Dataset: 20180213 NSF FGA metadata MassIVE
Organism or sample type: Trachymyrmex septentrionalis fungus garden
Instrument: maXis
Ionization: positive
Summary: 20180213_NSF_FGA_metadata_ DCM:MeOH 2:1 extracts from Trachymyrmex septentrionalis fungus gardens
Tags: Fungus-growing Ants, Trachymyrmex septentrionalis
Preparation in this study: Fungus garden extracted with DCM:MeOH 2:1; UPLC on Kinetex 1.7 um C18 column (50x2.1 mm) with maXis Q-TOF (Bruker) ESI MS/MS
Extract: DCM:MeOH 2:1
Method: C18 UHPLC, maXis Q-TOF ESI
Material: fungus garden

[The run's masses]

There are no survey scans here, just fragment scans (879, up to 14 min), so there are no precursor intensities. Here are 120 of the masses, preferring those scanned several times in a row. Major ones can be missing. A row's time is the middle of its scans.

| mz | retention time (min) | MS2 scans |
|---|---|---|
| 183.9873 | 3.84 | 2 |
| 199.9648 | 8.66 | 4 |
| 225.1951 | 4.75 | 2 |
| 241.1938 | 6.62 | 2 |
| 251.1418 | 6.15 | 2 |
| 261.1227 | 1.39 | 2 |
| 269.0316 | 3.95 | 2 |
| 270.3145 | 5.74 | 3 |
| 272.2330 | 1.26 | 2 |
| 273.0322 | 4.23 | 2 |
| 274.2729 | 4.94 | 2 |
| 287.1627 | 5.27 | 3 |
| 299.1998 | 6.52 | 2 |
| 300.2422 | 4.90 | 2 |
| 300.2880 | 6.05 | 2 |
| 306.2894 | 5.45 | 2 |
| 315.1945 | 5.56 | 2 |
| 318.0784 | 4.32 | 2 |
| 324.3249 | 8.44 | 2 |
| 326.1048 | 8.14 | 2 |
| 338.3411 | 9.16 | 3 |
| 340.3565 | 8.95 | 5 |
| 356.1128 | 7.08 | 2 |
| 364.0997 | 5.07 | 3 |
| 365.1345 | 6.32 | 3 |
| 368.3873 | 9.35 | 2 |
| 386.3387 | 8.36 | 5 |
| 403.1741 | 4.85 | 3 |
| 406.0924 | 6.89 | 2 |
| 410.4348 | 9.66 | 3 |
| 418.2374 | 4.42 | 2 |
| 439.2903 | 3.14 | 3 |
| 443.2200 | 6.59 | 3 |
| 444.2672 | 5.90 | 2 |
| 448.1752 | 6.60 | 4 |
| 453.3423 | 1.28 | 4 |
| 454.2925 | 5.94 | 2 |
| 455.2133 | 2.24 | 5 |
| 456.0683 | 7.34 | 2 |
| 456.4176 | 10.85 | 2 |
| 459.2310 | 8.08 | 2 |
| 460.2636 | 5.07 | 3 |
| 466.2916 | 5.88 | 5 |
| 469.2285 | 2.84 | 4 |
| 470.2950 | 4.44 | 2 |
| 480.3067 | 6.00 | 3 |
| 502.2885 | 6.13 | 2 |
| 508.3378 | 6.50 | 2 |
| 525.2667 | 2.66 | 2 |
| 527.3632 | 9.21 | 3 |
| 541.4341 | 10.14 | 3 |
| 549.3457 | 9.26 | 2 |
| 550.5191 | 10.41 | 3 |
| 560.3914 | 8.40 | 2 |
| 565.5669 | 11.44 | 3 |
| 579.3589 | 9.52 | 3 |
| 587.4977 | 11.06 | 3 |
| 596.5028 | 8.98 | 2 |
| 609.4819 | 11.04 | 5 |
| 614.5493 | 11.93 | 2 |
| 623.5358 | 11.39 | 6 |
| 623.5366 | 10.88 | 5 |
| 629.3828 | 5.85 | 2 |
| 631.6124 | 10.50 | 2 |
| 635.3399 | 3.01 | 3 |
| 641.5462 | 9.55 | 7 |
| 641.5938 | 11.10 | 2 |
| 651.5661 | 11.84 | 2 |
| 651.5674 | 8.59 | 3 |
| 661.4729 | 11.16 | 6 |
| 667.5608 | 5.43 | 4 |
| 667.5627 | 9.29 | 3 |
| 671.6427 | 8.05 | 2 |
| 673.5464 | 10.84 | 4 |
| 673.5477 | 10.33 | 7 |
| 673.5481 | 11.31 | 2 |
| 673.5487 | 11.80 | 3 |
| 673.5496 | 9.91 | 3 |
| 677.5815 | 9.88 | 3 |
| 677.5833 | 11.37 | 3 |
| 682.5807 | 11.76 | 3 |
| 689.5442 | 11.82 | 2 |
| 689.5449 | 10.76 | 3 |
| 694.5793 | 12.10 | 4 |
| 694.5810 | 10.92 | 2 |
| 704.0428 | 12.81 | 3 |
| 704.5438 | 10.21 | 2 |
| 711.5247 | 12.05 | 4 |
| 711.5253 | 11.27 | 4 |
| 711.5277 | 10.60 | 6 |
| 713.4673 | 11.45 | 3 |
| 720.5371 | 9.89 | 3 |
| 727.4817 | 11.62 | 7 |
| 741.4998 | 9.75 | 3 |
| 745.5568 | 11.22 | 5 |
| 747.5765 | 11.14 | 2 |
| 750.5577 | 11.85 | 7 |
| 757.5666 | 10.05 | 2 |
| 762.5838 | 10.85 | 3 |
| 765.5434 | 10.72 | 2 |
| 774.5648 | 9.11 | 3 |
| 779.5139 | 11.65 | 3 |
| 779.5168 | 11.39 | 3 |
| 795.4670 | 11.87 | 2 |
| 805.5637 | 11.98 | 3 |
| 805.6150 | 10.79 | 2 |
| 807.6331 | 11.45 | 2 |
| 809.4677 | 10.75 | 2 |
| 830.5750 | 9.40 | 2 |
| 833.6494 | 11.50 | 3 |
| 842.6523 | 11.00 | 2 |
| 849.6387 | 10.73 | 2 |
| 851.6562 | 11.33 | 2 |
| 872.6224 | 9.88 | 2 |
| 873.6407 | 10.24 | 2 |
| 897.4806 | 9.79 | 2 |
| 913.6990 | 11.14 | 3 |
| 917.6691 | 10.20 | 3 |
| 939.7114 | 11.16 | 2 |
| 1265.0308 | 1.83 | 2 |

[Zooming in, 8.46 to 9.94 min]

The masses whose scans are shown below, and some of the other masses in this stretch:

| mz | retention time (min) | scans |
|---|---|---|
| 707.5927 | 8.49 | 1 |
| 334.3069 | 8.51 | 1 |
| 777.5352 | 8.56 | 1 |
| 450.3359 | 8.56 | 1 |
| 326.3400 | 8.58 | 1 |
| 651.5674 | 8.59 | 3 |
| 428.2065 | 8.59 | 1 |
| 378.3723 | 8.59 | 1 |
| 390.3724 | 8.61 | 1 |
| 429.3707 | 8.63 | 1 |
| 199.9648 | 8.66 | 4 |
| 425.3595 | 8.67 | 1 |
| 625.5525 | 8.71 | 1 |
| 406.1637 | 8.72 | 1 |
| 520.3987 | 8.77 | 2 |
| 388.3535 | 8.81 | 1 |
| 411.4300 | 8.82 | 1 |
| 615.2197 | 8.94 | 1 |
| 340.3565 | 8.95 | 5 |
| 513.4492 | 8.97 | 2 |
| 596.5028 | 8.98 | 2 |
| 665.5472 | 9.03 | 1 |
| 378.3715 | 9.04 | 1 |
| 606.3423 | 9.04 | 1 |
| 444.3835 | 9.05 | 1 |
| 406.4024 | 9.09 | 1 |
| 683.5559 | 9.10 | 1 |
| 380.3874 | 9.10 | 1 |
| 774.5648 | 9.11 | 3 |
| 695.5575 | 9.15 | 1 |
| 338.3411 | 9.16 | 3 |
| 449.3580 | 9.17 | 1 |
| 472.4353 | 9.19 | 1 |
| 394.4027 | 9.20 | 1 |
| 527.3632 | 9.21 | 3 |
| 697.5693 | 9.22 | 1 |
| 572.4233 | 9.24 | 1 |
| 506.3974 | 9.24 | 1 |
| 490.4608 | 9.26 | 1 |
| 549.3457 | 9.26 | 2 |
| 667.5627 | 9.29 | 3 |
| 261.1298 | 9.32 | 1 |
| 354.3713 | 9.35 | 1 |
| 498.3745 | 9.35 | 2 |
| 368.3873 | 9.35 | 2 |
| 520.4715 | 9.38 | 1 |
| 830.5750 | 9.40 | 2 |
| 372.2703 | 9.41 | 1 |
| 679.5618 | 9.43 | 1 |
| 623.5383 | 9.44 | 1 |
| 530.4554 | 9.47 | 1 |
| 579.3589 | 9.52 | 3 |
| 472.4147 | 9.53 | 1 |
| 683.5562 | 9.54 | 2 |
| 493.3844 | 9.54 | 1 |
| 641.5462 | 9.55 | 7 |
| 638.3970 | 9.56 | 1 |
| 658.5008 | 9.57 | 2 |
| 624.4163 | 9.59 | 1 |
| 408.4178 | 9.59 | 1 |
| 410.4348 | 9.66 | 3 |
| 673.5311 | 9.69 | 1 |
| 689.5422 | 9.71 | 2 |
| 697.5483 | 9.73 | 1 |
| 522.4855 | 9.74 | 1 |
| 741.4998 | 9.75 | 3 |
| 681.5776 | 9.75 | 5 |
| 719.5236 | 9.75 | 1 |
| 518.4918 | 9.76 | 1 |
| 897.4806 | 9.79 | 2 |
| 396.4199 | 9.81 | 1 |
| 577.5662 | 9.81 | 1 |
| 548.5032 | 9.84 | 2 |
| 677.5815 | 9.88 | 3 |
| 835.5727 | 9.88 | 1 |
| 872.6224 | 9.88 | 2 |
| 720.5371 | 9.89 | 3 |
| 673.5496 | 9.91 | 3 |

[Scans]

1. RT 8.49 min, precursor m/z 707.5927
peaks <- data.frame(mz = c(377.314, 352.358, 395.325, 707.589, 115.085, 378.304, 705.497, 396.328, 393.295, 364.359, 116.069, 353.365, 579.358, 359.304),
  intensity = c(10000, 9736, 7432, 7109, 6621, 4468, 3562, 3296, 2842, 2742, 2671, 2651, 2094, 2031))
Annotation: Small ions: 115.085 C5H11N2O+.

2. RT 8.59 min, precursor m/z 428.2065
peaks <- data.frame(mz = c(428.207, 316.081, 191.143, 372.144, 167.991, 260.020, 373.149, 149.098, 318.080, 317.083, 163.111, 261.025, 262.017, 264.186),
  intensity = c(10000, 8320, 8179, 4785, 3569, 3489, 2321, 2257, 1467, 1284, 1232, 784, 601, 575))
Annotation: Likely formula C25H33NOS2 ([M+H]+, ion C25H34NOS2+). Confidence 0.92. Likely class: Benzothiazoles.
Assigned peaks: 163.111 C11H15O+; 191.143 C13H19O+; 260.020 C13H10NOS2+; 316.081 C17H18NOS2+; 372.144 C21H26NOS2+ (C4H8 lost); 428.207 precursor

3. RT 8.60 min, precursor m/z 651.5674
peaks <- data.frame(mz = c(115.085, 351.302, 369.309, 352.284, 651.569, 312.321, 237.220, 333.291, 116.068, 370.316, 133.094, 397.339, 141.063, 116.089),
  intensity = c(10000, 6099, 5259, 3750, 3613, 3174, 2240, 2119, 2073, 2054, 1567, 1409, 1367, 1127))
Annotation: Likely formula C39H74N2O5 ([M+H]+, ion C39H75N2O5+). Confidence 0.91. Likely class: Carboxylic acids and derivatives.
Assigned peaks: 115.085 C5H11N2O+; 237.220 C16H29O+; 333.291 C21H37N2O+; 352.284 C21H38NO3+; 369.309 C21H41N2O3+; 397.339 C23H45N2O3+; 651.569 precursor
Candidates for C39H74N2O5 [M+H]+, with the chance of each: CCCCCCCCC=CCCCCCCCC(=O)OC(CCCCCCCCCCCCC)CC(=O)NC(CCCN)C(=O)O (in silico): 0.09; CCCCCCCCC=CCCCCCCCC(=O)OC(CCCCCCCC)CCCCCCC(=O)NC(CCCN)C(=O)O: 0.07; other: 0.84

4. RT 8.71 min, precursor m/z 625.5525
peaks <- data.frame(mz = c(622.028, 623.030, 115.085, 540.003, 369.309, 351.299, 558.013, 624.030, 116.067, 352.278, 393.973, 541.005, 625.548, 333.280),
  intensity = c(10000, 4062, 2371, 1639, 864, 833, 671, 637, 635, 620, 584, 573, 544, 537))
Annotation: Ion formula C37H73N2O5+; adduct and structure open. Much of the strong signal is not assigned to this ion.

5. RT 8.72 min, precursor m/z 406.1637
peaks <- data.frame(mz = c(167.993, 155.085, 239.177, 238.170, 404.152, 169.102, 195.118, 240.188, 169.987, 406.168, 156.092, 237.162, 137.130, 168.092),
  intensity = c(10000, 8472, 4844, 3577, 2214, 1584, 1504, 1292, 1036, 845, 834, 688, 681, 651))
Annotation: Tentative composition C24H24NO5+. Confidence 0.50.
Assigned peaks: 155.085 C12H11+; 169.102 C13H13+; 195.118 C15H15+; 237.162 C18H21+; 406.168 precursor

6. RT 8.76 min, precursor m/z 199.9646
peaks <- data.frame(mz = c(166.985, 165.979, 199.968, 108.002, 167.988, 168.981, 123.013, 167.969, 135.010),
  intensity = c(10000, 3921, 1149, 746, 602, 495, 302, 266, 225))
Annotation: Likely formula C7H5NS3 ([M+H]+, ion C7H6NS3+). Confidence 1.00.
Assigned peaks: 165.979 C7H4NS2+ (H2S lost); 199.968 precursor
Candidates for C7H5NS3 [M+H]+, with the chance of each: 2-(disulfanyl)-1,3-benzothiazole, SSc1nc2ccccc2s1: 0.31; other: 0.69

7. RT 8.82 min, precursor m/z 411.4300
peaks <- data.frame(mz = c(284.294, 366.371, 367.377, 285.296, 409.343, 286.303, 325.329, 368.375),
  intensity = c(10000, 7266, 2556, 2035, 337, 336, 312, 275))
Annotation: Likely formula C26H54N2O ([M+H]+, ion C26H55N2O+). Confidence 0.85.
Assigned peaks: 284.294 C18H38NO+; 366.371 C24H48NO+ (C2H7N lost)

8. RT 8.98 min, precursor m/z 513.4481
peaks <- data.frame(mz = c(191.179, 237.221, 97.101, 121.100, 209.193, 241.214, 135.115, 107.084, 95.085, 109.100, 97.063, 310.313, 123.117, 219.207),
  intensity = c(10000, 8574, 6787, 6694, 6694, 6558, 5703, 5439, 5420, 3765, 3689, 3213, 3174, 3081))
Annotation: Tentative composition C31H61O5+. This scan alone may not settle the call. Confidence 0.85.
Assigned peaks: 95.085 C7H11+; 97.063 C6H9O+; 97.101 C7H13+; 107.084 C8H11+; 109.100 C8H13+; 121.100 C9H13+; 123.117 C9H15+; 135.115 C10H15+; 191.179 C14H23+; 237.221 C16H29O+; 241.214 C15H29O2+

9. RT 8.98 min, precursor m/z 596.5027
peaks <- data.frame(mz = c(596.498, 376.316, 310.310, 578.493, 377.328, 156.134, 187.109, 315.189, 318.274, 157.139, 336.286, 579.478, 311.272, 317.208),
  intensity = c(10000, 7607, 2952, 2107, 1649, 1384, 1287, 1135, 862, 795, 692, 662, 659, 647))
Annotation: Losses from the precursor: H2O to 578.493.

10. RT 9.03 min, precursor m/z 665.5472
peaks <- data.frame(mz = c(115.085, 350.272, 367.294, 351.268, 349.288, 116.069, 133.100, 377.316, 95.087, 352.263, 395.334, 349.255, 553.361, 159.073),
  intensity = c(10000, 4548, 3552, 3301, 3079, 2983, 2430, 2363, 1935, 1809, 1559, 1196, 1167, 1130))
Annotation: Small ions: 116.069 C5H10NO2+, 115.085 C5H11N2O+.

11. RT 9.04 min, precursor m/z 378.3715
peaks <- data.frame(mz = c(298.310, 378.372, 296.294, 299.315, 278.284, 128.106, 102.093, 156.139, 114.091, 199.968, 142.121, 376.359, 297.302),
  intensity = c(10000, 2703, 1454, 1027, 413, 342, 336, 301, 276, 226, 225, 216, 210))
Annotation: Tentative composition C25H48NO+. Confidence 0.62.
Assigned peaks: 278.284 C19H36N+; 296.294 C19H38NO+ (C6H10 lost); 298.310 C19H40NO+ (C6H8 lost); 378.372 precursor
Candidates for C25H47NO [M+H]+, with the chance of each: N-cyclohexyl-N-methyloctadec-9-enamide, CCCCCCCCC=CCCCCCCCC(=O)N(C)C1CCCCC1: 0.13; other: 0.87

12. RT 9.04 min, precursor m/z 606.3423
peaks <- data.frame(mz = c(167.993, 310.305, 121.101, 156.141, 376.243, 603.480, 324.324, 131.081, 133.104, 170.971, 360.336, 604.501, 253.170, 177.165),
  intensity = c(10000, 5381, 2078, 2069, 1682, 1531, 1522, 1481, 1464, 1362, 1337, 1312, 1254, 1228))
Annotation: Small ions: 121.101 C9H13+.

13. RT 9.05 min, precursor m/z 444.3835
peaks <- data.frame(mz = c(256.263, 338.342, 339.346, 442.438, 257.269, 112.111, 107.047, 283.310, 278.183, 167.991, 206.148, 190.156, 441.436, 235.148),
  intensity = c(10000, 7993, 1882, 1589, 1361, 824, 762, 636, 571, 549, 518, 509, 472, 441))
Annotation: Formula candidates: C29H50NO2+, score 0.76. If right, neutral C29H49NO2, [M+H]+. Under C29H50NO2+: assigned product ions: 338.342 C22H44NO+, 256.263 C16H34NO+, 235.148 C18H19+, 112.111 C7H14N+.

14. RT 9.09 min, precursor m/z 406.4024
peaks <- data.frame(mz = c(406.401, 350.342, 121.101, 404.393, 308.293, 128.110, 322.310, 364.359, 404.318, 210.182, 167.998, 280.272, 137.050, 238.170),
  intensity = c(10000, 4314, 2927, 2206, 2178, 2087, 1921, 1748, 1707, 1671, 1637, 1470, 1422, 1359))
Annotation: Losses from the precursor: C4H8 to 350.342. Small ions: 121.101 C9H13+.

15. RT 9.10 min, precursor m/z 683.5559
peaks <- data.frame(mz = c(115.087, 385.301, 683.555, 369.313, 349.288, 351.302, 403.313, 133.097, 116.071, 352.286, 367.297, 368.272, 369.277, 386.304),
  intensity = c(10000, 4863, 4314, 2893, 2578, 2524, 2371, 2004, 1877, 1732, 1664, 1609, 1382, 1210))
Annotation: Small ions: 116.071 C5H10NO2+, 115.087 C5H11N2O+.

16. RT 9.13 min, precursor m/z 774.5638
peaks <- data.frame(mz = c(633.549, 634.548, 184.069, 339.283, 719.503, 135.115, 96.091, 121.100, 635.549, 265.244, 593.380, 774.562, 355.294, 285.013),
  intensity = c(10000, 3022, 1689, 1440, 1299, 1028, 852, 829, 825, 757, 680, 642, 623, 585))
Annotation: Ion formula C42H81NO9P+; adduct and structure open. Confidence 1.00. Likely class: Glycerophospholipids.
Assigned peaks: 121.100 C9H13+; 285.013 C11H10O7P+; 593.380 C30H58O9P+; 633.549 C40H73O5+; 634.548 C36H77NO5P+; 774.562 precursor

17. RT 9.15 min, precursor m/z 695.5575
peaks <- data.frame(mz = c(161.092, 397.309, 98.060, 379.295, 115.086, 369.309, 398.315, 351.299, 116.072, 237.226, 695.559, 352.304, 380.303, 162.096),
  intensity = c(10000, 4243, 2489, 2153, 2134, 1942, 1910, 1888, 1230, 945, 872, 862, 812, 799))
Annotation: Small ions: 116.072 C5H10NO2+, 115.086 C5H11N2O+.

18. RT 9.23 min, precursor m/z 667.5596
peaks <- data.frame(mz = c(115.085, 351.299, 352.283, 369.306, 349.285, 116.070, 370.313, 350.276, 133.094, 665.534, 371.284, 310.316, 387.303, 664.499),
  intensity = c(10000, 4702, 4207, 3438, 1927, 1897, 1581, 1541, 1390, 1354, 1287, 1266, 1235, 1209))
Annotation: Likely formula C39H74N2O6 ([M+H]+, ion C39H75N2O6+). Confidence 0.78. Likely class: Carboxylic acids and derivatives. This scan alone may not settle the call.
Assigned peaks: 115.085 C5H11N2O+; 116.070 C5H10NO2+; 351.299 C21H39N2O2+; 352.283 C21H38NO3+

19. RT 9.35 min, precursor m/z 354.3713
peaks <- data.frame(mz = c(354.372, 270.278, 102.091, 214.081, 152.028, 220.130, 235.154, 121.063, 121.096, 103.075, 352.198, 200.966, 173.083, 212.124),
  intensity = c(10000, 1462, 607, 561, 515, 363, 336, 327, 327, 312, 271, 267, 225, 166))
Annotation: Likely formula C23H47NO ([M+H]+, ion C23H48NO+).

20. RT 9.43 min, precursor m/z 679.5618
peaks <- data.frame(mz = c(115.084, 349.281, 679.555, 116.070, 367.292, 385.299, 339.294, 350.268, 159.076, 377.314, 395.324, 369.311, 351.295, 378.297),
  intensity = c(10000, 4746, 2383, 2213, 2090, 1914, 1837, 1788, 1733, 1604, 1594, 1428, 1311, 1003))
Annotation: Small ions: 116.070 C5H10NO2+.

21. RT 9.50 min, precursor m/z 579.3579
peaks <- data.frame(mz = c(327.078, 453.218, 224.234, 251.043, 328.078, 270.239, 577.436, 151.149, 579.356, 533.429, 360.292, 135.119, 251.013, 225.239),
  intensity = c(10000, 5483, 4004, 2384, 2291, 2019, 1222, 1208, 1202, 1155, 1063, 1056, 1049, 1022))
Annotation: Tentative composition C36H52O4P+.

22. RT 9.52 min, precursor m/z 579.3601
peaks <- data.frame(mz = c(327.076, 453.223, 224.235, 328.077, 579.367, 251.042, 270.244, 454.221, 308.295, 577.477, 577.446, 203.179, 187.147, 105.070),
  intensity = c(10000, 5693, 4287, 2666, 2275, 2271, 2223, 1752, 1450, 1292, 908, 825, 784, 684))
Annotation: Tentative composition C36H52O4P+.

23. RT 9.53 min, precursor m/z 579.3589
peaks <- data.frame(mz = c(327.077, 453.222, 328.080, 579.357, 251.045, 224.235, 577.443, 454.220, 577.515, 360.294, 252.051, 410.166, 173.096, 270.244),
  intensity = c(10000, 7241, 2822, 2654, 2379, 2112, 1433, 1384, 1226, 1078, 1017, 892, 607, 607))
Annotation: Tentative composition C36H52O4P+. Confidence 0.63. Likely class: Organic phosphoric acids and derivatives.
Assigned peaks: 173.096 C12H13O+; 251.045 C12H12O4P+; 327.077 C18H16O4P+; 453.222 C27H34O4P+; 579.357 precursor
Candidates for C36H51O4P [M+H]+, with the chance of each: bis(2-nonylphenyl) phenyl phosphate, CCCCCCCCCc1ccccc1OP(=O)(Oc1ccccc1)Oc1ccccc1CCCCCCCCC: 0.15; bis(4-nonylphenyl) phenyl phosphate, CCCCCCCCCc1ccc(OP(=O)(Oc2ccccc2)Oc2ccc(CCCCCCCCC)cc2)cc1: 0.10; other: 0.75

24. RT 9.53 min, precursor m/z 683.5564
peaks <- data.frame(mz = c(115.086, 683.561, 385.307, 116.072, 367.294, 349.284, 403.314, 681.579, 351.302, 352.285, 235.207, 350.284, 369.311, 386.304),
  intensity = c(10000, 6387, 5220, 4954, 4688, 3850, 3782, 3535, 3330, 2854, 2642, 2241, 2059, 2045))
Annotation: Small ions: 115.086 C5H11N2O+.

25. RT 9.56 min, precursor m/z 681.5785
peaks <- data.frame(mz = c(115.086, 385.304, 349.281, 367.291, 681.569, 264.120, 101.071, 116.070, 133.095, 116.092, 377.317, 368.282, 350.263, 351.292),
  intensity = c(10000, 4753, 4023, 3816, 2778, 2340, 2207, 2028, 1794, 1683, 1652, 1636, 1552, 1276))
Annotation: Tentative composition C40H77N2O6+. Confidence 0.58.
Assigned peaks: 101.071 C4H9N2O+; 115.086 C5H11N2O+; 116.070 C5H10NO2+; 377.317 C23H41N2O2+; 385.304 C21H41N2O4+; 681.569 precursor
Candidates for C40H76N2O6 [M+H]+, with the chance of each: CCCCCCCCCCCCCC(CC(=O)NC(CCCN)C(=O)O)OC(=O)C(O)CCCCCCCCC1CC1CCCCCC: 0.20; other: 0.80

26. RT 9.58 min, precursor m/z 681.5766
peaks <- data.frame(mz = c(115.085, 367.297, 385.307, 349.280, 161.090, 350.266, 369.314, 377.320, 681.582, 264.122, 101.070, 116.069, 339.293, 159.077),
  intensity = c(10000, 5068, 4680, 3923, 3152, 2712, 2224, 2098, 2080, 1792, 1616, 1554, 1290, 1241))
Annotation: Tentative composition C40H77N2O6+. Confidence 0.63.
Assigned peaks: 101.070 C4H9N2O+; 115.085 C5H11N2O+; 159.077 C6H11N2O3+; 264.122 C14H18NO4+; 350.266 C21H36NO3+; 369.314 C26H41O+; 385.307 C21H41N2O4+
Candidates, with the chance of each: CCCCCCCCCCCCCC(CC(=O)NC(CCCN)C(=O)O)OC(=O)C(O)CCCCCCCCC1CC1CCCCCC as [M+H]+: 0.20; CCCCCCCCCCCCCC(CC(=O)NC(CCCN)C(=O)O)OC(=O)CC(O)CCCCCCCC1CC1CCCCCC as [M+H]+: 0.09; CCCCCCCCC=CCCCCCCCC(=O)OCC(COC(=O)CCCCCCCC=CCCCCCCCC)OC(N)=O as [M+NH4]+: 0.03; other: 0.68

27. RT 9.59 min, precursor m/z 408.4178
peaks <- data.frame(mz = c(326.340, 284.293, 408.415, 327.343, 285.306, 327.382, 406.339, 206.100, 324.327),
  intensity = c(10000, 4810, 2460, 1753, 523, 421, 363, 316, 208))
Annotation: Likely formula C27H53NO ([M+H]+, ion C27H54NO+). Confidence 0.94. Likely class: Fatty Acyls.
Assigned peaks: 284.293 C18H38NO+; 326.340 C21H44NO+ (C6H10 lost); 408.415 precursor

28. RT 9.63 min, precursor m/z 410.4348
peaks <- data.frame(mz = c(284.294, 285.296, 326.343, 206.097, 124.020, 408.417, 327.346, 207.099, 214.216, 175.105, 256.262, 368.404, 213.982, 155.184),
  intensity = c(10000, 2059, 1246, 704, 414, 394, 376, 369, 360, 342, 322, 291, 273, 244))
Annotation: Likely formula C27H55NO ([M+H]+, ion C27H56NO+). Confidence 0.94. Likely class: Fatty Acyls.
Assigned peaks: 284.294 C18H38NO+; 326.343 C21H44NO+ (C6H12 lost)
Candidates for C27H55NO [M+H]+, with the chance of each: N-nonyloctadecanamide, CCCCCCCCCCCCCCCCCC(=O)NCCCCCCCCC: 0.13; N-(7-methyloctyl)octadecanamide, CCCCCCCCCCCCCCCCCC(=O)NCCCCCCC(C)C: 0.04; other: 0.83

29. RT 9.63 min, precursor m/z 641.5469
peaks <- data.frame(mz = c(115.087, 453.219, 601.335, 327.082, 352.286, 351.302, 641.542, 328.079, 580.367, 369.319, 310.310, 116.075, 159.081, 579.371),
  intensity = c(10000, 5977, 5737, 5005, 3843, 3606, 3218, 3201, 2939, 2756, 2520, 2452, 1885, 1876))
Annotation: Small ions: 115.087 C5H11N2O+.

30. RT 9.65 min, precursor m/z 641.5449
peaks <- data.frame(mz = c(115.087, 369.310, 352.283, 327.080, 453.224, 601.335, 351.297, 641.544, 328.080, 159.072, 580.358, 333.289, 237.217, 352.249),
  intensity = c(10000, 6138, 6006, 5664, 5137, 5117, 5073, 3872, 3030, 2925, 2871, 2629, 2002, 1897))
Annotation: Small ions: 115.087 C5H11N2O+.

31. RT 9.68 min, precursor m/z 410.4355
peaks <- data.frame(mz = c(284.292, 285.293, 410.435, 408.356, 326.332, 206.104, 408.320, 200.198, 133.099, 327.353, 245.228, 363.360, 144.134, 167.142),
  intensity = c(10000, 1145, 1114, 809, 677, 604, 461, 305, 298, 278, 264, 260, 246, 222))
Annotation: Formula candidates: C27H56NO+, score 0.18.

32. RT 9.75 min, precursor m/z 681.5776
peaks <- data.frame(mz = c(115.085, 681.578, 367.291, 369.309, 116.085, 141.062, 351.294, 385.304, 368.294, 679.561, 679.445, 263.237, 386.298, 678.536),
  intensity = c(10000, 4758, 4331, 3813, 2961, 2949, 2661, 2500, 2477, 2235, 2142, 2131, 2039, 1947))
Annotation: Tentative composition C40H77N2O6+.

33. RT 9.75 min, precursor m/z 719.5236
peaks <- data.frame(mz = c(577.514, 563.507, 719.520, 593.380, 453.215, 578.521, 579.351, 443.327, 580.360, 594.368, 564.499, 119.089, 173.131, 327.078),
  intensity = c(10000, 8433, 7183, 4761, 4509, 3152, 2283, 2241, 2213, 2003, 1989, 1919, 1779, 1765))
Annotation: Tentative composition C39H76O9P+.

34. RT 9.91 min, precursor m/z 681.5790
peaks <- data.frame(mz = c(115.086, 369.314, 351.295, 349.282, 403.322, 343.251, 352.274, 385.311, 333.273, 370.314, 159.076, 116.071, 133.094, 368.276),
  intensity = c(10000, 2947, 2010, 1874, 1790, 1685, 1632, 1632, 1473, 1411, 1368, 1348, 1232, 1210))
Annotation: Tentative composition C40H77N2O6+. Confidence 0.65.
Assigned peaks: 115.086 C5H11N2O+; 116.071 C5H10NO2+; 159.076 C6H11N2O3+; 333.273 C17H37N2O4+; 368.276 C21H38NO4+; 369.314 C26H41O+
Candidates for C40H76N2O6 [M+H]+, with the chance of each: CCCCCCCCCCCCCC(CC(=O)NC(CCCN)C(=O)O)OC(=O)C(O)CCCCCCCCC1CC1CCCCCC: 0.27; CCCCCCCCCCCCCC(CC(=O)NC(CCCN)C(=O)O)OC(=O)CC(O)CCCCCCCC1CC1CCCCCC: 0.19; other: 0.54

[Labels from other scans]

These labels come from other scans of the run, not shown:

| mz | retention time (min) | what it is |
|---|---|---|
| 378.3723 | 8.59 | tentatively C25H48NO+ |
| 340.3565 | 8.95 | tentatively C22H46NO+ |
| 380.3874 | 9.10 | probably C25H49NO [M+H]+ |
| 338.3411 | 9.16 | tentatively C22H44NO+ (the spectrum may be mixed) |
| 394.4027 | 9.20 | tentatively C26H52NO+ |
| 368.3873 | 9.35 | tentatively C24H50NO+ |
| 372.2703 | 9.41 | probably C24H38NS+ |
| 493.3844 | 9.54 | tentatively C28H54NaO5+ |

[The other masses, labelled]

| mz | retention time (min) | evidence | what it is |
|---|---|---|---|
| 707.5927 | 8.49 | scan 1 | unknown |
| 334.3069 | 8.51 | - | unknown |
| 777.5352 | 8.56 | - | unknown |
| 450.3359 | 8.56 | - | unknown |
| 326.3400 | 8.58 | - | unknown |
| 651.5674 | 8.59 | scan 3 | probably C39H74N2O5 [M+H]+ |
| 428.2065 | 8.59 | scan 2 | probably C25H33NOS2 [M+H]+ |
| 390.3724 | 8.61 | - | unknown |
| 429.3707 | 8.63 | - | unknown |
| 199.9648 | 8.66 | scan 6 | probably C7H5NS3 [M+H]+ |
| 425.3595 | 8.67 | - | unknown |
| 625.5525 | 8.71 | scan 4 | probably C37H73N2O5+ (the spectrum may be mixed) |
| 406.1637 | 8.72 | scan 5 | tentatively C24H24NO5+ |
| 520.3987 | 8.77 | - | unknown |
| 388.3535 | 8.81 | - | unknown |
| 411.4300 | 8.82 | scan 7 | probably C26H54N2O [M+H]+ |
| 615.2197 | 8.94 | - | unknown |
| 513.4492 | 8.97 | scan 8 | tentatively C31H61O5+ |
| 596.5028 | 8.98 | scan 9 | unknown |
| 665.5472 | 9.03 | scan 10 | unknown |
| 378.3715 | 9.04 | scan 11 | tentatively C25H48NO+ |
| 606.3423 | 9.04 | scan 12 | unknown |
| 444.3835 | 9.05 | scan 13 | unknown |
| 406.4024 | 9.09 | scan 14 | unknown |
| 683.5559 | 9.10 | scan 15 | unknown |
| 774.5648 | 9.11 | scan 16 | C42H81NO9P+ |
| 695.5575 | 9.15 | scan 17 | unknown |
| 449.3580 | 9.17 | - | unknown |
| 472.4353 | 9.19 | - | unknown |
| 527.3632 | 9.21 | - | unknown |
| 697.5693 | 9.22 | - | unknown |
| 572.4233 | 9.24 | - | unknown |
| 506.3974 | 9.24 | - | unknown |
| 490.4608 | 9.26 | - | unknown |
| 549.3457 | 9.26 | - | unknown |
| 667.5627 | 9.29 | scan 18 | probably C39H74N2O6 [M+H]+ |
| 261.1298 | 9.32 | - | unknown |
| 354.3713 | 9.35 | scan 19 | probably C23H47NO [M+H]+ |
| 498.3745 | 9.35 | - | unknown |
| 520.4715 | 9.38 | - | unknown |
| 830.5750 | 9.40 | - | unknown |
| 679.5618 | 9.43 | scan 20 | unknown |
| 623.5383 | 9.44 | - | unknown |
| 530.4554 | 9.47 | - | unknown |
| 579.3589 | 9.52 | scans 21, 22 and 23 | tentatively C36H52O4P+ |
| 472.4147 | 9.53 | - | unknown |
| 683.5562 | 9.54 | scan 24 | unknown |
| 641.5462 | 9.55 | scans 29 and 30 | unknown |
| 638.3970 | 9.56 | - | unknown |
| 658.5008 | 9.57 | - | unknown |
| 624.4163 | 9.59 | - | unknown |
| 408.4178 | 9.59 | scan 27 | probably C27H53NO [M+H]+ |
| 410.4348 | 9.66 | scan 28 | probably C27H55NO [M+H]+ |
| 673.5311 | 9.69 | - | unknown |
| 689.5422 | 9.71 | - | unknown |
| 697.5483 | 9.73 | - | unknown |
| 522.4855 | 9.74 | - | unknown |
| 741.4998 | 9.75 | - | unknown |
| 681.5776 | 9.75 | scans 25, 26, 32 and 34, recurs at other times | tentatively C40H77N2O6+ (perhaps background, or a peak's tail) |
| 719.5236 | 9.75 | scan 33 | tentatively C39H76O9P+ |
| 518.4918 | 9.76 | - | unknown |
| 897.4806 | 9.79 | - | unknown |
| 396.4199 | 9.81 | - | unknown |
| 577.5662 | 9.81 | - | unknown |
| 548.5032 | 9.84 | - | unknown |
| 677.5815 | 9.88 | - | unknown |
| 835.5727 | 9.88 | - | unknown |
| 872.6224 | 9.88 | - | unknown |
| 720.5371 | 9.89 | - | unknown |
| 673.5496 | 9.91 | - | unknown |